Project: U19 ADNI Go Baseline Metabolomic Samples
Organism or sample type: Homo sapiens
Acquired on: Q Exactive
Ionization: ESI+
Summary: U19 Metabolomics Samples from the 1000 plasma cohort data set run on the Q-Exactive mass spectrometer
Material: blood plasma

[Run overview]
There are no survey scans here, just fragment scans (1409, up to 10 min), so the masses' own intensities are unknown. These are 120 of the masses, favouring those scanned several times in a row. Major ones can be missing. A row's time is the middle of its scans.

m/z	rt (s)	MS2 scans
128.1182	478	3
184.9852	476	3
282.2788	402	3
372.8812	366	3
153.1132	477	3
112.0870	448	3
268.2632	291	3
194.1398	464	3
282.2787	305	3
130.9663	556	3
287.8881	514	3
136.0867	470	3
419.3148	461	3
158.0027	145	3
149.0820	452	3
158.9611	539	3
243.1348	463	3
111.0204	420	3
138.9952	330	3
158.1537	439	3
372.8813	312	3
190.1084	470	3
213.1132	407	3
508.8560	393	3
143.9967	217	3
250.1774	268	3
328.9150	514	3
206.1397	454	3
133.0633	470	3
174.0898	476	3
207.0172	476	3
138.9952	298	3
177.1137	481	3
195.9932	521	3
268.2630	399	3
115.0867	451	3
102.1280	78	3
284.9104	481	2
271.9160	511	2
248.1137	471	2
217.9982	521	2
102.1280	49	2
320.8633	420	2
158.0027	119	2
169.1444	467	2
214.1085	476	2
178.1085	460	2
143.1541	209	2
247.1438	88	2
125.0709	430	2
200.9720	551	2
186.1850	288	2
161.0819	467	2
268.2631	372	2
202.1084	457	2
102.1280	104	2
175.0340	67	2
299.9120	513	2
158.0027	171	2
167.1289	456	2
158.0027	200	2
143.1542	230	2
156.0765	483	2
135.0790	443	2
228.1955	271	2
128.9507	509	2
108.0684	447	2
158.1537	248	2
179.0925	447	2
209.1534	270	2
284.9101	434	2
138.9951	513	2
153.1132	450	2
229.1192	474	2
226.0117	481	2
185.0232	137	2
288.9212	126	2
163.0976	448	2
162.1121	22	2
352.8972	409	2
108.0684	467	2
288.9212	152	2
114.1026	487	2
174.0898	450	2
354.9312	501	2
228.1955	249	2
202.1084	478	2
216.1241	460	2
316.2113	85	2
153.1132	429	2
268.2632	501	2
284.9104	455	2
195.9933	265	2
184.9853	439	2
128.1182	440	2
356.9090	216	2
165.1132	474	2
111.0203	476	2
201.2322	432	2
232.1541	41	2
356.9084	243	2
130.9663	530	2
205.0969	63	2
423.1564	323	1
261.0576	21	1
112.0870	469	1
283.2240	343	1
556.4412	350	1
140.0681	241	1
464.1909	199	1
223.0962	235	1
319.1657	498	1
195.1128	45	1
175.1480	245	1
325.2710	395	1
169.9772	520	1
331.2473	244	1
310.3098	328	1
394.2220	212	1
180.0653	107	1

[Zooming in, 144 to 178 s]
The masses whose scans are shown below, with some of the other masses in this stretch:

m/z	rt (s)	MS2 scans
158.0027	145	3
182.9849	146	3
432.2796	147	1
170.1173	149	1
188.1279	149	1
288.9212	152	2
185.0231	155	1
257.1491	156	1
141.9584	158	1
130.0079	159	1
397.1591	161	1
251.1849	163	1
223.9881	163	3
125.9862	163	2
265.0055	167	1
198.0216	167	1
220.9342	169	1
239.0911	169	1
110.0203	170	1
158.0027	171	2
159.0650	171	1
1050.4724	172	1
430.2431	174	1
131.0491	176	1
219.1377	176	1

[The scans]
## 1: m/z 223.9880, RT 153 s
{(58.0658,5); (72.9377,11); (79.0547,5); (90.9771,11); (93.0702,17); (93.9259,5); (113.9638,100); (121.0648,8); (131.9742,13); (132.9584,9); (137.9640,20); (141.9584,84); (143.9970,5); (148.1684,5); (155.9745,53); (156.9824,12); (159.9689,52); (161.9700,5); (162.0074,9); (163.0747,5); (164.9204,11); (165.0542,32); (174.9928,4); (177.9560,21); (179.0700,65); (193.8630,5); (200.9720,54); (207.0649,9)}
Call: Likely inorganic or metal-containing ion. Estimated probability 0.80.

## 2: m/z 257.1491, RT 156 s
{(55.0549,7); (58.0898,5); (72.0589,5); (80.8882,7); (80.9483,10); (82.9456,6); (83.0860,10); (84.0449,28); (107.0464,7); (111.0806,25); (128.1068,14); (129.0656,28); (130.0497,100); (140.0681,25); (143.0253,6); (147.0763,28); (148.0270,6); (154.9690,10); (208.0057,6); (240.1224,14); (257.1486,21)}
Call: Ion C12H21N2O4+, likely [M+H]+ of C12H20N2O4; structure open. Estimated probability 0.71.
Annotated peaks: m/z 55.0549 C4H7+; m/z 83.0860 C6H11+; m/z 84.0449 C4H6NO+; m/z 111.0806 C7H11O+; m/z 128.1068 C7H14NO+; m/z 129.0656 C5H9N2O2+; m/z 130.0497 C5H8NO3+; m/z 147.0763 C5H11N2O3+; m/z 240.1224 C12H18NO4+; m/z 257.1486 C12H21N2O4+ (precursor)
Candidates for C12H20N2O4 [M+H]+, with the chance of each: 0.17 N(2)-[(2E)-3-methylhex-2-enoyl]-glutamine, CCCC(C)=CC(=O)NC(CCC(N)=O)C(=O)O; 0.06 5-amino-2-(hept-2-enoylamino)-5-oxopentanoic acid, CCCCC=CC(=O)NC(CCC(N)=O)C(=O)O (in silico); 0.77 not listed

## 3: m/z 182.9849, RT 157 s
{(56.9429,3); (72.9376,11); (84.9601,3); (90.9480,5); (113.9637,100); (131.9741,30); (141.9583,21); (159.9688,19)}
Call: Likely inorganic or metal-containing ion. Estimated probability 0.80.

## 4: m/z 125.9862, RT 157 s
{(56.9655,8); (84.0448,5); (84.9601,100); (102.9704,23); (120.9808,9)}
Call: Likely calcium adduct ion: CaC3H4NO2+. Estimated probability 0.65.

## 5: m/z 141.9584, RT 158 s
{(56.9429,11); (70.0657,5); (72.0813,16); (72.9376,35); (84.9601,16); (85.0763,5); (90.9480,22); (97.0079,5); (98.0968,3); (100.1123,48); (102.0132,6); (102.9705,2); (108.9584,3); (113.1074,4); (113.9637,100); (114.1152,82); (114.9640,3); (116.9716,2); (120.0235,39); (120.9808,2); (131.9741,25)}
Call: Likely inorganic or metal-containing ion. Estimated probability 0.80.

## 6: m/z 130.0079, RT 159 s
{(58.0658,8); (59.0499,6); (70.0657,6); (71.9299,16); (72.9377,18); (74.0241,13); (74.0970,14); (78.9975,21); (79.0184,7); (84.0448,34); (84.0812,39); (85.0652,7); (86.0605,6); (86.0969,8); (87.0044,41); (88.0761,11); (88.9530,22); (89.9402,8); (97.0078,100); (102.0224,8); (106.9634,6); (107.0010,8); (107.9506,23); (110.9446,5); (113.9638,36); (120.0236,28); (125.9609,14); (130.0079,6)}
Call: No confident match or formula.

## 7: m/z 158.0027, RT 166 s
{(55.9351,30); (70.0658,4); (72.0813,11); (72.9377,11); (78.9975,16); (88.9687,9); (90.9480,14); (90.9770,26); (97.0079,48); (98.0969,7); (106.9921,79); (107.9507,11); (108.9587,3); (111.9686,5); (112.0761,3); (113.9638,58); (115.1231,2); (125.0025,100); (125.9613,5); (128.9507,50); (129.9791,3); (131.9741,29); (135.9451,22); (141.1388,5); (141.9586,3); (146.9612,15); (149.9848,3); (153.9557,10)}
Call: No annotation.

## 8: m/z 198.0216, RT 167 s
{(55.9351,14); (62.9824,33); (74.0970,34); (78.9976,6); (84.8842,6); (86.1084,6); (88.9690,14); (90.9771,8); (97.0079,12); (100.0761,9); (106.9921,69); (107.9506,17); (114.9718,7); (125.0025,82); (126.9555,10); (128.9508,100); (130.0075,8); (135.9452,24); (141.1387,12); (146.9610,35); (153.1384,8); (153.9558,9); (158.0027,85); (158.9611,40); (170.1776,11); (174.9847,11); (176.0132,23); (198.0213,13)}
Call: Unassigned.

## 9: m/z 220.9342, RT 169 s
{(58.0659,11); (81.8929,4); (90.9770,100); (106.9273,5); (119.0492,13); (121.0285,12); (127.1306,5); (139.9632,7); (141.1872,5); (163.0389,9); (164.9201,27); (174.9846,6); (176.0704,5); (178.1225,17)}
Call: Likely inorganic or metal-containing ion. Estimated probability 0.80.

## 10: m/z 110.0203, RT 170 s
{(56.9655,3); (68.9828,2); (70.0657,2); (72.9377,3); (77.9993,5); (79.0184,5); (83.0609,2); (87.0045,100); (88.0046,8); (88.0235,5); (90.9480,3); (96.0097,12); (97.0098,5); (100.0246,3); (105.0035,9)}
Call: Likely inorganic or metal-containing ion. Estimated probability 0.91.

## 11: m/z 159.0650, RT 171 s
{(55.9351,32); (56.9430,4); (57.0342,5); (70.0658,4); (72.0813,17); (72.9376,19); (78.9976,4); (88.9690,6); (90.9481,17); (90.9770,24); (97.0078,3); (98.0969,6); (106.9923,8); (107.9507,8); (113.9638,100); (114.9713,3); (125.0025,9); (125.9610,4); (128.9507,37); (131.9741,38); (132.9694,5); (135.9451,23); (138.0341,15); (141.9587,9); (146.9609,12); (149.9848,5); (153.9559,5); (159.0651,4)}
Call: Ion formula probably C7H11O4+. Possibly formed in the source. Some main peaks are unassigned, so the spectrum may be mixed.

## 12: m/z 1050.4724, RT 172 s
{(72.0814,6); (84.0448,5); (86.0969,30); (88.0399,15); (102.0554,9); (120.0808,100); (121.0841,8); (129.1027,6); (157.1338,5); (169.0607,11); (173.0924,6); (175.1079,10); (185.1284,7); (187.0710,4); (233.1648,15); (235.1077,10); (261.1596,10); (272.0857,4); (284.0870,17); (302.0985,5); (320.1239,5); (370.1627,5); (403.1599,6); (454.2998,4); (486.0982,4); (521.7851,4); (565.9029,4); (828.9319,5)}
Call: Ion formula probably C45H68N11O18+. Estimated probability 0.60.
Annotated peaks: m/z 72.0814 C4H10N+; m/z 84.0448 C4H6NO+; m/z 86.0969 C5H12N+; m/z 88.0399 C3H6NO2+; m/z 102.0554 C4H8NO2+; m/z 120.0808 C8H10N+; m/z 129.1027 C6H13N2O+; m/z 157.1338 C8H17N2O+; m/z 169.0607 C7H9N2O3+; m/z 173.0924 C7H13N2O3+; m/z 175.1079 C7H15N2O3+; m/z 185.1284 C9H17N2O2+; m/z 187.0710 C7H11N2O4+; m/z 233.1648 C14H21N2O+; m/z 235.1077 C12H15N2O3+; m/z 261.1596 C15H21N2O2+; m/z 284.0870 C11H14N3O6+; m/z 302.0985 C11H16N3O7+; m/z 320.1239 C15H18N3O5+; m/z 370.1627 C17H20N7O3+; m/z 403.1599 C18H27O10+

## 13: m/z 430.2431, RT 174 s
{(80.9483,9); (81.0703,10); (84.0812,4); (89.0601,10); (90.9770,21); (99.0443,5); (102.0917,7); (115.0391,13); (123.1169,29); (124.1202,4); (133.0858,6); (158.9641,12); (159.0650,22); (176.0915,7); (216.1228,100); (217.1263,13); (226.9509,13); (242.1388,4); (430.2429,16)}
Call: [M+H]+ of C21H35NO8, probably COC(=O)CCC(=O)OCCN1C(C)(C)CC(OC(=O)CCC(=O)OC)CC1(C)C. Estimated probability 0.75.
Annotated peaks: m/z 81.0703 C6H9+; m/z 84.0812 C5H10N+ tetrahydropyridinium (piperidine type); m/z 89.0601 C4H9O2+; m/z 99.0443 C5H7O2+; m/z 102.0917 C5H12NO+; m/z 115.0391 C5H7O3+; m/z 123.1169 C9H15+; m/z 133.0858 C6H13O3+; m/z 159.0650 C7H11O4+; m/z 176.0915 C7H14NO4+; m/z 216.1228 C10H18NO4+; m/z 430.2429 C21H36NO8+ (precursor)
Candidates for C21H35NO8 [M+H]+, with the chance of each: 0.75 COC(=O)CCC(=O)OCCN1C(C)(C)CC(OC(=O)CCC(=O)OC)CC1(C)C; 0.25 not listed

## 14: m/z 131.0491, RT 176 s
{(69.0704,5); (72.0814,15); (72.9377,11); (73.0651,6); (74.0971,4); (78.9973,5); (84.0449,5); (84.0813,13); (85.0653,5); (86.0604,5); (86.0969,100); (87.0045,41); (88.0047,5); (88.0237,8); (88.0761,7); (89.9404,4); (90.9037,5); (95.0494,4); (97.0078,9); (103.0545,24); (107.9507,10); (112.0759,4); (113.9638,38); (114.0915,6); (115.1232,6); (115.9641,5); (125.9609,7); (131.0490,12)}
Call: Losses from the precursor: CO to 103.0545. By mass alone: 103.0545 C8H7+, 69.0704 C5H9+.

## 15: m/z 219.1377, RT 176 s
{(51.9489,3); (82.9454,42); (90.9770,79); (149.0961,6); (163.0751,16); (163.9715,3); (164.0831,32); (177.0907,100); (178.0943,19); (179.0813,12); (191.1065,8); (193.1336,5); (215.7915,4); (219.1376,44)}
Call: Ion formula C14H19O2+; adduct and structure open. Possibly formed in the source.

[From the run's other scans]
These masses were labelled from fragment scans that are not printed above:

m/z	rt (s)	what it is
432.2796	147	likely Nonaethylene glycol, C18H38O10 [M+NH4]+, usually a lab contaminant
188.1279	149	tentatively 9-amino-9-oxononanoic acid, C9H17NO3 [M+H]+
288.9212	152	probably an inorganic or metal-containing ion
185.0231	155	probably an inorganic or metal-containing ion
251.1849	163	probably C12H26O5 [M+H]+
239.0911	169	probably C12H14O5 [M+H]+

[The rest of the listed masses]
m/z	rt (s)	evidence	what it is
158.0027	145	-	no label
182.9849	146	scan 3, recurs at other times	probably an inorganic or metal-containing ion (perhaps background, or a peak's tail)
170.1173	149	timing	probably [M+H-H2O]+ of the molecule that gives 188.1279 (tentatively 9-amino-9-oxononanoic acid)
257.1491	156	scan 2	probably C12H20N2O4 [M+H]+
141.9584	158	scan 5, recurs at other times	probably an inorganic or metal-containing ion (perhaps background, or a peak's tail)
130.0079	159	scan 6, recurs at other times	no label (perhaps background, or a peak's tail)
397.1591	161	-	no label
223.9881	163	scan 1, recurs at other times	probably an inorganic or metal-containing ion (perhaps background, or a peak's tail)
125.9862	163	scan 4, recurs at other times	probably a calcium adduct ion (perhaps background, or a peak's tail)
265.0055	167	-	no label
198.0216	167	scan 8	no label
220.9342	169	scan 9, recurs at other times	probably an inorganic or metal-containing ion (perhaps background, or a peak's tail)
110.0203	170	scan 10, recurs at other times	probably an inorganic or metal-containing ion (perhaps background, or a peak's tail)
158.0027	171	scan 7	no label
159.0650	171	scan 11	tentatively C7H11O4+ (the spectrum may be mixed)
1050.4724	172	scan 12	tentatively C45H68N11O18+
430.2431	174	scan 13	likely COC(=O)CCC(=O)OCCN1C(C)(C)CC(OC(=O)CCC(=O)OC)CC1(C)C, C21H35NO8 [M+H]+, usually a lab contaminant
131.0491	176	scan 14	no label
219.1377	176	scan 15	probably C14H19O2+

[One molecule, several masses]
- At 149 s, 2 masses probably come from one molecule, tentatively 9-amino-9-oxononanoic acid (C9H17NO3): 188.1279 [M+H]+ and 170.1173 [M+H-H2O]+.